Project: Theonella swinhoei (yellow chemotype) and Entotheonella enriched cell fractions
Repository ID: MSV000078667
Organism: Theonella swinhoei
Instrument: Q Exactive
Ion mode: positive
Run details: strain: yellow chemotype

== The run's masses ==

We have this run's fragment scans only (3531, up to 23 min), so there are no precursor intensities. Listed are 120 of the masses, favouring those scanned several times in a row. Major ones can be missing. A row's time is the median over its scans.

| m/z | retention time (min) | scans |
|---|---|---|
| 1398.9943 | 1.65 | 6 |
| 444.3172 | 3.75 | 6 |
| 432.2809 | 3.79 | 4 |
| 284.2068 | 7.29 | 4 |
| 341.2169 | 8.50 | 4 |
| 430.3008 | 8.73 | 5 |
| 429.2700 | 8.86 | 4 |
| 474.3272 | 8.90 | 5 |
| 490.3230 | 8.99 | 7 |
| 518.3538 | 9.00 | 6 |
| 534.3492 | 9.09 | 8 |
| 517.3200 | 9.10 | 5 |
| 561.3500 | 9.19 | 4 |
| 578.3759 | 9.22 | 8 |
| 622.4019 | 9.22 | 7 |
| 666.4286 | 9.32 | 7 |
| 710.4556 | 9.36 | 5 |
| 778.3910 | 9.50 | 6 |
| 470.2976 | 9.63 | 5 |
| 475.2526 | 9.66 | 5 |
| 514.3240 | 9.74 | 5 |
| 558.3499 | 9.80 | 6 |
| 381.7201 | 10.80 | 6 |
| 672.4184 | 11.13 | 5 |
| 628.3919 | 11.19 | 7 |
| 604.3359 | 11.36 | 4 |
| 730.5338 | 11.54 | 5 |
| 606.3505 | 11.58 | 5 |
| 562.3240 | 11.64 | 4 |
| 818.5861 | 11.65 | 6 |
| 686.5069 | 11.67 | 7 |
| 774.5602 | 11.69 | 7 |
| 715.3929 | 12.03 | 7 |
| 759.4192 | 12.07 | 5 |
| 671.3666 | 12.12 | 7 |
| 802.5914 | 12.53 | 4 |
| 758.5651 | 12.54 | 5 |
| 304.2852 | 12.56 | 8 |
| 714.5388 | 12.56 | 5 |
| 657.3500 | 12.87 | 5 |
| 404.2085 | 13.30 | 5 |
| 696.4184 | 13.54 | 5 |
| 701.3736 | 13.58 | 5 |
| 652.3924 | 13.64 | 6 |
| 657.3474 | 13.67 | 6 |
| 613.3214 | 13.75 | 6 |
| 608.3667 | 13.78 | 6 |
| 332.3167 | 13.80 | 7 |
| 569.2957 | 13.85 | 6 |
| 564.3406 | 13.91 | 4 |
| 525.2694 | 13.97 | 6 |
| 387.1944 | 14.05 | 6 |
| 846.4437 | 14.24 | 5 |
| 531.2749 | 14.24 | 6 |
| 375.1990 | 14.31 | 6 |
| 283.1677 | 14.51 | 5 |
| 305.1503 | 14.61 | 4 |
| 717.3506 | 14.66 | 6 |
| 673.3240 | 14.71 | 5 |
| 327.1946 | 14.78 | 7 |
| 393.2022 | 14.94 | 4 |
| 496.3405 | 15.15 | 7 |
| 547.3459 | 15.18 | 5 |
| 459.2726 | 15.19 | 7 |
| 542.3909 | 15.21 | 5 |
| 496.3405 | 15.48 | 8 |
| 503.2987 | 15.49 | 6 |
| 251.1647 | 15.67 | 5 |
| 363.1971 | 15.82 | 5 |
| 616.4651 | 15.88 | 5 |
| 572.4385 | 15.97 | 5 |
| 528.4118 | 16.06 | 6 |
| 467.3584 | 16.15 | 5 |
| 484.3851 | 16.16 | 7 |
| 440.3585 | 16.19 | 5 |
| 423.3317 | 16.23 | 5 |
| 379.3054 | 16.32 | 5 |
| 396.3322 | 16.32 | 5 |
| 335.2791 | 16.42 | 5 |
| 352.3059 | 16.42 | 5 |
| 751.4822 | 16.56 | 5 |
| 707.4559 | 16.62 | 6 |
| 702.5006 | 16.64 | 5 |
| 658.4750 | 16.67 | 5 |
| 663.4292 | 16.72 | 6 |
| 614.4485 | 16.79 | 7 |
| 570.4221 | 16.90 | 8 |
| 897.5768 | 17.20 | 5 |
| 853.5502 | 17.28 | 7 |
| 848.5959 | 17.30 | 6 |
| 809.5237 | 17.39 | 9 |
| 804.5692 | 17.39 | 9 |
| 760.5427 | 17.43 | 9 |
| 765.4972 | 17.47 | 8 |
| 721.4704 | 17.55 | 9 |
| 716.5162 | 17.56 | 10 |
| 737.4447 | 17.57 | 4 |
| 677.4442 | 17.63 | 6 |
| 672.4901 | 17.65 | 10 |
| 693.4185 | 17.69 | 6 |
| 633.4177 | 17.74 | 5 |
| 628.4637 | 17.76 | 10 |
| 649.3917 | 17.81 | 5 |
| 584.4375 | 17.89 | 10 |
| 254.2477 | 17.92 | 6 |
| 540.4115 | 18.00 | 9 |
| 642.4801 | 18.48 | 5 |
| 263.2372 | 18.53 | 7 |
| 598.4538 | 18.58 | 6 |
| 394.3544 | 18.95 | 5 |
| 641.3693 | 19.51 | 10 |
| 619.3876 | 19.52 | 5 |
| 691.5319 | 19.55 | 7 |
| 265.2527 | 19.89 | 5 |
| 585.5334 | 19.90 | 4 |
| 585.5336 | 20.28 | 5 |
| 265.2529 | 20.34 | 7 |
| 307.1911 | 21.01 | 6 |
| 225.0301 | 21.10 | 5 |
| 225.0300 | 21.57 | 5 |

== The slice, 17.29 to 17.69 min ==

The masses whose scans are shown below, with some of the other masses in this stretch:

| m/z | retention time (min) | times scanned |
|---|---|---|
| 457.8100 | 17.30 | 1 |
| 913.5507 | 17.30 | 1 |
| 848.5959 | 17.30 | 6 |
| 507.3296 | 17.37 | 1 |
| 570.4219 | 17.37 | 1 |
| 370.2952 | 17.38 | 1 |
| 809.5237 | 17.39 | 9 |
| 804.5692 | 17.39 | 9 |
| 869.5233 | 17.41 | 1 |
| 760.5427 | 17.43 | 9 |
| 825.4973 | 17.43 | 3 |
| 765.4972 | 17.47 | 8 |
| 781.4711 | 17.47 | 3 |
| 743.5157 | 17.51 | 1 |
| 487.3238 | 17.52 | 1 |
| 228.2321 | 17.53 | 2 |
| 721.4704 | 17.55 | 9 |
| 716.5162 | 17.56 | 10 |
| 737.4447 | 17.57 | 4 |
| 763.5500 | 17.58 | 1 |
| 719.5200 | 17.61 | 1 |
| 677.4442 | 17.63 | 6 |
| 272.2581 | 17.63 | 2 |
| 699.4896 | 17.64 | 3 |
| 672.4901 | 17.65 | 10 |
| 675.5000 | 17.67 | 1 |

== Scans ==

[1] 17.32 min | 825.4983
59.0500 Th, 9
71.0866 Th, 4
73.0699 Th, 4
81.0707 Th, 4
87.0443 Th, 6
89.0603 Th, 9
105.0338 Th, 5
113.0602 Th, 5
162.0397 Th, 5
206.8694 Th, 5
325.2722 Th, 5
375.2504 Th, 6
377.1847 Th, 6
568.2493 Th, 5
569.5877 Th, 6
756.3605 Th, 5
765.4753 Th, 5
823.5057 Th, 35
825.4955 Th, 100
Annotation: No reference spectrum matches. No confident formula. Fragments with one fitting formula: 113.0602 C6H9O2+, 89.0603 C4H9O2+, 87.0443 C4H7O2+, 81.0707 C6H9+, 71.0866 C5H11+, 59.0500 C3H7O+.

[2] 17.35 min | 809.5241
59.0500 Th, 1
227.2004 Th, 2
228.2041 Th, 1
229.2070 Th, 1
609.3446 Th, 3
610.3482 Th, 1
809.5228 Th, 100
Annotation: Best ion formula, uncertain: C39H78NaO15+. Another ion of the same compound would help confirm this.

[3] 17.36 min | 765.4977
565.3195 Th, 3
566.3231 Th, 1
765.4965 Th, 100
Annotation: [M+Na]+ of C37H74O14; a weak lead is CCCCCCCCCCCC(=O)OCCOCCOCCOCCOCCOCCOCCOCCOCCOCCOCCOCCOC or something close to it. Another ion of the same compound would help confirm this. Confidence 0.63.
Assigned peaks: m/z 565.3195 C25H50NaO12+; m/z 765.4965 C37H74NaO14+ precursor

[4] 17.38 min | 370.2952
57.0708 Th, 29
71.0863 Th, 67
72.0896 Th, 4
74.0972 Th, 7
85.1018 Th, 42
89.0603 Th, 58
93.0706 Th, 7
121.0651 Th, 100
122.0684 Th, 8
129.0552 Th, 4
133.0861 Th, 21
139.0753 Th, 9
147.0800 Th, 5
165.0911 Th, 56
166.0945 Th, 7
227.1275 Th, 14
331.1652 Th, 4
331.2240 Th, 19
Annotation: Composition C21H40NO4+; not identified further. Confidence 1.00.
Assigned peaks: m/z 57.0708 C4H9+; m/z 71.0863 C5H11+; m/z 85.1018 C6H13+; m/z 93.0706 C7H9+; m/z 121.0651 C8H9O+; m/z 129.0552 C6H9O3+; m/z 139.0753 C8H11O2+; m/z 165.0911 C10H13O2+

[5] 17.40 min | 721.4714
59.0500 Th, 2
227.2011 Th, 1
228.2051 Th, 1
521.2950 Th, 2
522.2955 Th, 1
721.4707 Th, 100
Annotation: [M+Na]+ of C35H70O13; a weak lead is CCCCCCCCCCCC(=O)OCCOCCOCCOCCOCCOCCOCCOCCOCCOCCOCCOC or something close to it. Another ion of the same compound would help confirm this. Confidence 0.58.
Assigned peaks: m/z 59.0500 C3H7O+; m/z 227.2011 C14H27O2+; m/z 521.2950 C23H46NaO11+; m/z 721.4707 C35H70NaO13+ precursor

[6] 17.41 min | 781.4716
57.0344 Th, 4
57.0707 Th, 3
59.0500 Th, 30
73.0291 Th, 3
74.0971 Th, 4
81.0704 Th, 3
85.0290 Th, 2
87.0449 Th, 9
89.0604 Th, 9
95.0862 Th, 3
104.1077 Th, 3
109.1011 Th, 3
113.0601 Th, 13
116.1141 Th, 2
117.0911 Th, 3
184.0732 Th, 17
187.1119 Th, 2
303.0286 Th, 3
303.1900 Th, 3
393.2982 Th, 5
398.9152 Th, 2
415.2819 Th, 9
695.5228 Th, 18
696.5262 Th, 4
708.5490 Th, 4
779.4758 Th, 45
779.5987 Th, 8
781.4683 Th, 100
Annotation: Elutes with scan 3, and together they fit one molecule, C37H74O14, as [M+Na]+ there and [M+K]+ here. From this scan alone: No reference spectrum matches. No confident formula. Fragments with one fitting formula: 109.1011 C8H13+, 104.1077 C5H14NO+, 95.0862 C7H11+, 89.0604 C4H9O2+, 87.0449 C4H7O2+, 85.0290 C4H5O2+, 81.0704 C6H9+, 74.0971 C4H12N+, 73.0291 C3H5O2+, 59.0500 C3H7O+, 57.0707 C4H9+, 57.0344 C3H5O+.

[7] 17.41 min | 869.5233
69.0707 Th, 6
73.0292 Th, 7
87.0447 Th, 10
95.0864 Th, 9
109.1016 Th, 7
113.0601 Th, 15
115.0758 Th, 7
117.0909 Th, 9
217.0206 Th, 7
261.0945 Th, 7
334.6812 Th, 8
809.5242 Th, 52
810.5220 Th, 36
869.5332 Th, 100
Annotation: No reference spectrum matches. No confident formula. Fragments with one fitting formula: 109.1016 C8H13+, 95.0864 C7H11+, 87.0447 C4H7O2+, 73.0292 C3H5O2+, 69.0707 C5H9+.

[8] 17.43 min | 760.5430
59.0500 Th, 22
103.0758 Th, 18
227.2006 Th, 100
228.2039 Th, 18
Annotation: Appears at about the same time as scan 3, and together they fit one molecule, C37H74O14, as [M+Na]+ there and [M+NH4]+ here. [M+NH4]+ of C37H74O14; a weak lead is CCCCCCCCCCCC(=O)OCCOCCOCCOCCOCCOCCOCCOCCOCCOCCOCCOCCOC or something close to it. Confidence 0.59.
Assigned peaks: m/z 59.0500 C3H7O+; m/z 103.0758 C5H11O2+; m/z 227.2006 C14H27O2+

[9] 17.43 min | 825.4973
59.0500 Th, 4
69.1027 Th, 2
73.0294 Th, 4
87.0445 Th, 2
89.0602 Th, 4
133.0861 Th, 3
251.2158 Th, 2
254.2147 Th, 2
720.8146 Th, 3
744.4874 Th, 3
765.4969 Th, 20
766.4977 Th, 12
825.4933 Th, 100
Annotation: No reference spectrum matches. No confident formula. Fragments with one fitting formula: 89.0602 C4H9O2+, 87.0445 C4H7O2+, 73.0294 C3H5O2+, 59.0500 C3H7O+.

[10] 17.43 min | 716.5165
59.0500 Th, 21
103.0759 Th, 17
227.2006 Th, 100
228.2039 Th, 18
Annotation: Elutes with scan 5, and the two masses fit one molecule, C35H70O13, as [M+Na]+ there and [M+NH4]+ here. [M+NH4]+ of C35H70O13; a weak lead is CCCCCCCCCCCC(=O)OCCOCCOCCOCCOCCOCCOCCOCCOCCOCCOCCOC or something close to it. Confidence 0.51.
Assigned peaks: m/z 59.0500 C3H7O+; m/z 103.0759 C5H11O2+; m/z 227.2006 C14H27O2+

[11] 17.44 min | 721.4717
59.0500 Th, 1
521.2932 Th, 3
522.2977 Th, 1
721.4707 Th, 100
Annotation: [M+Na]+ of C35H70O13; a weak lead is CCCCCCCCCCCC(=O)OCCOCCOCCOCCOCCOCCOCCOCCOCCOCCOCCOC or something close to it. Another ion of the same compound would help confirm this. Confidence 0.58.
Assigned peaks: m/z 59.0500 C3H7O+; m/z 521.2932 C23H46NaO11+; m/z 721.4707 C35H70NaO13+ precursor

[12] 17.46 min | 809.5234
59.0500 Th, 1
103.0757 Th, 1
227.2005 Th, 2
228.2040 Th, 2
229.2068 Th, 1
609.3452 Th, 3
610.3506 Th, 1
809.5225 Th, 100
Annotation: [M+Na]+ of C39H78O15; a weak lead is CCCCCCCCCCCC(=O)OCCOCCOCCOCCOCCOCCOCCOCCOCCOCCOCCOCCOCCOC or something close to it. Another ion of the same compound would help confirm this. Confidence 0.65.
Assigned peaks: m/z 59.0500 C3H7O+; m/z 103.0757 C5H11O2+; m/z 227.2005 C14H27O2+; m/z 609.3452 C27H54NaO13+; m/z 809.5225 C39H78NaO15+ precursor

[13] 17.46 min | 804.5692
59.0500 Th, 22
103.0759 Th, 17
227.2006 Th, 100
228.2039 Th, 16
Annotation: Elutes with scan 12, and together they fit one molecule, C39H78O15, as [M+Na]+ there and [M+NH4]+ here. [M+NH4]+ of C39H78O15; a weak lead is CCCCCCCCCCCC(=O)OCCOCCOCCOCCOCCOCCOCCOCCOCCOCCOCCOCCOCCOC or something close to it. Confidence 0.70.
Assigned peaks: m/z 59.0500 C3H7O+; m/z 103.0759 C5H11O2+; m/z 227.2006 C14H27O2+

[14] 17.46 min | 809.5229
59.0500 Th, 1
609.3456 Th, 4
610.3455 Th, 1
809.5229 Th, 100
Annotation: [M+Na]+ of C39H78O15; a weak lead is CCCCCCCCCCCC(=O)OCCOCCOCCOCCOCCOCCOCCOCCOCCOCCOCCOCCOCCOC or something close to it. Another ion of the same compound would help confirm this. Confidence 0.65.
Assigned peaks: m/z 59.0500 C3H7O+; m/z 609.3456 C27H54NaO13+; m/z 809.5229 C39H78NaO15+ precursor

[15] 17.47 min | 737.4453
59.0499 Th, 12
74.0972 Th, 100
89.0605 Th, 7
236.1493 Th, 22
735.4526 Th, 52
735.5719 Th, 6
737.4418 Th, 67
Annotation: Comes out with scan 5, and together they fit one molecule, C35H70O13, as [M+Na]+ there and [M+K]+ here. Without that clue: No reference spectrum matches. No confident formula. Fragments with one fitting formula: 89.0605 C4H9O2+, 74.0972 C4H12N+, 59.0499 C3H7O+.

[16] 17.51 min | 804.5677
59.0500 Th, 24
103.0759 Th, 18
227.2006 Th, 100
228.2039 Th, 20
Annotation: Elutes with scan 12, and together they fit one molecule, C39H78O15, as [M+Na]+ there and [M+NH4]+ here. [M+NH4]+ of C39H78O15; a weak lead is CCCCCCCCCCCC(=O)OCCOCCOCCOCCOCCOCCOCCOCCOCCOCCOCCOCCOCCOC or something close to it. Confidence 0.70.
Assigned peaks: m/z 59.0500 C3H7O+; m/z 103.0759 C5H11O2+; m/z 227.2006 C14H27O2+

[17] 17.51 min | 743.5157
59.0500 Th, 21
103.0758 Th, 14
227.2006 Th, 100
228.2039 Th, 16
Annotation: Elutes with scan 3, and the two masses fit one molecule, C37H74O14, as [M+Na]+ there and [M+H]+ here. [M+H]+ of C37H74O14; a weak lead is CCCCCCCCCCCC(=O)OCCOCCOCCOCCOCCOCCOCCOCCOCCOCCOCCOCCOC or something close to it. Confidence 0.62.
Assigned peaks: m/z 59.0500 C3H7O+; m/z 103.0758 C5H11O2+; m/z 227.2006 C14H27O2+

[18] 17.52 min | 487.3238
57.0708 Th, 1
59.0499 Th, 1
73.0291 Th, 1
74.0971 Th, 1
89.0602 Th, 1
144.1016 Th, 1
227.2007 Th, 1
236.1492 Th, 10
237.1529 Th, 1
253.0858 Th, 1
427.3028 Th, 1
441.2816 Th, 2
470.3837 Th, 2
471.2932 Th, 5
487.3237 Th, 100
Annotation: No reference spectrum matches. No confident formula. Neutral losses: C2H4O2 to 427.3028. Fragments with one fitting formula: 89.0602 C4H9O2+, 74.0971 C4H12N+, 73.0291 C3H5O2+, 59.0499 C3H7O+, 57.0708 C4H9+.

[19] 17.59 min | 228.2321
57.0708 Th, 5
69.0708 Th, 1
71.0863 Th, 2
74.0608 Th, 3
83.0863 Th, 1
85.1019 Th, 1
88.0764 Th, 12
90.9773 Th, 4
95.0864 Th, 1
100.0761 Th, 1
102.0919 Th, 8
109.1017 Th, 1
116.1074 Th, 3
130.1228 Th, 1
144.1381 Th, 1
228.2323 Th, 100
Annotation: Composition C14H30NO+; not identified further. Confidence 1.00. Class: Fatty Acyls.
Assigned peaks: m/z 57.0708 C4H9+; m/z 69.0708 C5H9+; m/z 71.0863 C5H11+; m/z 74.0608 C3H8NO+; m/z 83.0863 C6H11+; m/z 85.1019 C6H13+; m/z 88.0764 C4H10NO+; m/z 95.0864 C7H11+; m/z 100.0761 C5H10NO+; m/z 102.0919 C5H12NO+; m/z 109.1017 C8H13+; m/z 116.1074 C6H14NO+; m/z 130.1228 C7H16NO+; m/z 144.1381 C8H18NO+; m/z 228.2323 C14H30NO+ precursor

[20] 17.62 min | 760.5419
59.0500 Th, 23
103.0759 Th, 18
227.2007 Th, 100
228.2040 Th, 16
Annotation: This mass peaks at the same time as that of scan 3, and together they fit one molecule, C37H74O14, as [M+Na]+ there and [M+NH4]+ here. [M+NH4]+ of C37H74O14; a weak lead is CCCCCCCCCCCC(=O)OCCOCCOCCOCCOCCOCCOCCOCCOCCOCCOCCOCCOC or something close to it. Confidence 0.59.
Assigned peaks: m/z 59.0500 C3H7O+; m/z 103.0759 C5H11O2+; m/z 227.2007 C14H27O2+

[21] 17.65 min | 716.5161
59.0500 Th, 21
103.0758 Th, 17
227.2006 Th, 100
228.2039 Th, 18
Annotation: This mass peaks at the same time as that of scan 5, and the two masses fit one molecule, C35H70O13, as [M+Na]+ there and [M+NH4]+ here. [M+NH4]+ of C35H70O13; a weak lead is CCCCCCCCCCCC(=O)OCCOCCOCCOCCOCCOCCOCCOCCOCCOCCOCCOC or something close to it. Confidence 0.51.
Assigned peaks: m/z 59.0500 C3H7O+; m/z 103.0758 C5H11O2+; m/z 227.2006 C14H27O2+

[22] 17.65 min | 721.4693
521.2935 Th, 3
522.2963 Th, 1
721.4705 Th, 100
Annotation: [M+Na]+ of C35H70O13; a weak lead is CCCCCCCCCCCC(=O)OCCOCCOCCOCCOCCOCCOCCOCCOCCOCCOCCOC or something close to it. Another ion of the same compound would help confirm this. Confidence 0.58.
Assigned peaks: m/z 521.2935 C23H46NaO11+; m/z 721.4705 C35H70NaO13+ precursor

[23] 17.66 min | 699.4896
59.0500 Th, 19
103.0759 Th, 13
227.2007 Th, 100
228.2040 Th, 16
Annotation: [M+H]+ of C35H70O13; a weak lead is CCCCCCCCCCCC(=O)OCCOCCOCCOCCOCCOCCOCCOCCOCCOCCOCCOC or something close to it. Confidence 0.68.
Assigned peaks: m/z 59.0500 C3H7O+; m/z 103.0759 C5H11O2+; m/z 227.2007 C14H27O2+

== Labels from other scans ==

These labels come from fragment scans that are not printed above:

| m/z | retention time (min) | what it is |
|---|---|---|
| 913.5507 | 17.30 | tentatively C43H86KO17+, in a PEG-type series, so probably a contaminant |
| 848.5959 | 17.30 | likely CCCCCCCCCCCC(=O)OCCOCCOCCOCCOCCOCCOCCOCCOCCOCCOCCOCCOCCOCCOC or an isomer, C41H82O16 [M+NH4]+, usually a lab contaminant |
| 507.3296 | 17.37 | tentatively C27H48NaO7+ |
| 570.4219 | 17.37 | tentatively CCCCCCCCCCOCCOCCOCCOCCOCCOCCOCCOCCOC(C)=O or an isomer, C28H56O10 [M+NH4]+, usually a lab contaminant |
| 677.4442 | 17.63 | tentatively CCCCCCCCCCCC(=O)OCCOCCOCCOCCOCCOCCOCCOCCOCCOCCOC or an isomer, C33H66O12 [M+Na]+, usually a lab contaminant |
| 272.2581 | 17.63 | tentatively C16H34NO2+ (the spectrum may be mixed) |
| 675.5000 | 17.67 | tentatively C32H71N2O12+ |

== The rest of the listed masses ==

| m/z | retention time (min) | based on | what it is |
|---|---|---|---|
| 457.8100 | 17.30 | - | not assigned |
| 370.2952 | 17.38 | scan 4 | C21H40NO4+ |
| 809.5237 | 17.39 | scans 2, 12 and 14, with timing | probably [M+Na]+ of the molecule that gives 804.5692 (C39H78O15), usually a lab contaminant |
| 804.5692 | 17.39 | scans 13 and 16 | tentatively CCCCCCCCCCCC(=O)OCCOCCOCCOCCOCCOCCOCCOCCOCCOCCOCCOCCOCCOC or an isomer, C39H78O15 [M+NH4]+, usually a lab contaminant |
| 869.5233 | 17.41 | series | probably a PEG-type polymer or detergent, one of a series 44.026 Da apart in neutral mass |
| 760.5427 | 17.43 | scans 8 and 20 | tentatively CCCCCCCCCCCC(=O)OCCOCCOCCOCCOCCOCCOCCOCCOCCOCCOCCOCCOC or an isomer, C37H74O14 [M+NH4]+, usually a lab contaminant |
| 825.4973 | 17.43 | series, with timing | probably [M+K]+ of the molecule that gives 804.5692 (C39H78O15), usually a lab contaminant |
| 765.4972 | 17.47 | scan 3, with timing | probably [M+Na]+ of the molecule that gives 743.5157 (C37H74O14), usually a lab contaminant |
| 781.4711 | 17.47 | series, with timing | probably [M+K]+ of the molecule that gives 743.5157 (C37H74O14), usually a lab contaminant |
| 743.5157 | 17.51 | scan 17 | tentatively CCCCCCCCCCCC(=O)OCCOCCOCCOCCOCCOCCOCCOCCOCCOCCOCCOCCOC or an isomer, C37H74O14 [M+H]+, usually a lab contaminant |
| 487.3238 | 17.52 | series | probably a PEG-type polymer or detergent, one of a series 44.026 Da apart in neutral mass |
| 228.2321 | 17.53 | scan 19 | C14H30NO+ |
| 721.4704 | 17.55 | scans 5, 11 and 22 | tentatively CCCCCCCCCCCC(=O)OCCOCCOCCOCCOCCOCCOCCOCCOCCOCCOCCOC or an isomer, C35H70O13 [M+Na]+, usually a lab contaminant |
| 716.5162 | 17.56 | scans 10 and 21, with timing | probably [M+NH4]+ of the molecule that gives 699.4896 (C35H70O13), usually a lab contaminant |
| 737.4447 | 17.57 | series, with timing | probably [M+K]+ of the molecule that gives 699.4896 (C35H70O13), usually a lab contaminant |
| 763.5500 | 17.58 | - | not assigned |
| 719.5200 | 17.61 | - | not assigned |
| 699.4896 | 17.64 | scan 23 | tentatively CCCCCCCCCCCC(=O)OCCOCCOCCOCCOCCOCCOCCOCCOCCOCCOCCOC or an isomer, C35H70O13 [M+H]+, usually a lab contaminant |
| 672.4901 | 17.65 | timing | probably [M+NH4]+ of the molecule that gives 677.4442 (C33H66O12), usually a lab contaminant |

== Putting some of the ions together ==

- At 17.39 min, 3 masses probably come from one molecule, tentatively CCCCCCCCCCCC(=O)OCCOCCOCCOCCOCCOCCOCCOCCOCCOCCOCCOCCOCCOC or an isomer (C39H78O15), usually a lab contaminant: 804.5692 [M+NH4]+, 809.5237 [M+Na]+ and 825.4973 [M+K]+.
- At 17.51 min, 3 masses probably come from one molecule, tentatively CCCCCCCCCCCC(=O)OCCOCCOCCOCCOCCOCCOCCOCCOCCOCCOCCOCCOC or an isomer (C37H74O14), usually a lab contaminant: 743.5157 [M+H]+, 765.4972 [M+Na]+ and 781.4711 [M+K]+.
- At 17.63 min, 2 masses probably come from one molecule, tentatively CCCCCCCCCCCC(=O)OCCOCCOCCOCCOCCOCCOCCOCCOCCOCCOC or an isomer (C33H66O12), usually a lab contaminant: 677.4442 [M+Na]+ and 672.4901 [M+NH4]+.
- At 17.64 min, 3 masses probably come from one molecule, tentatively CCCCCCCCCCCC(=O)OCCOCCOCCOCCOCCOCCOCCOCCOCCOCCOCCOC or an isomer (C35H70O13), usually a lab contaminant: 699.4896 [M+H]+, 716.5162 [M+NH4]+ and 737.4447 [M+K]+.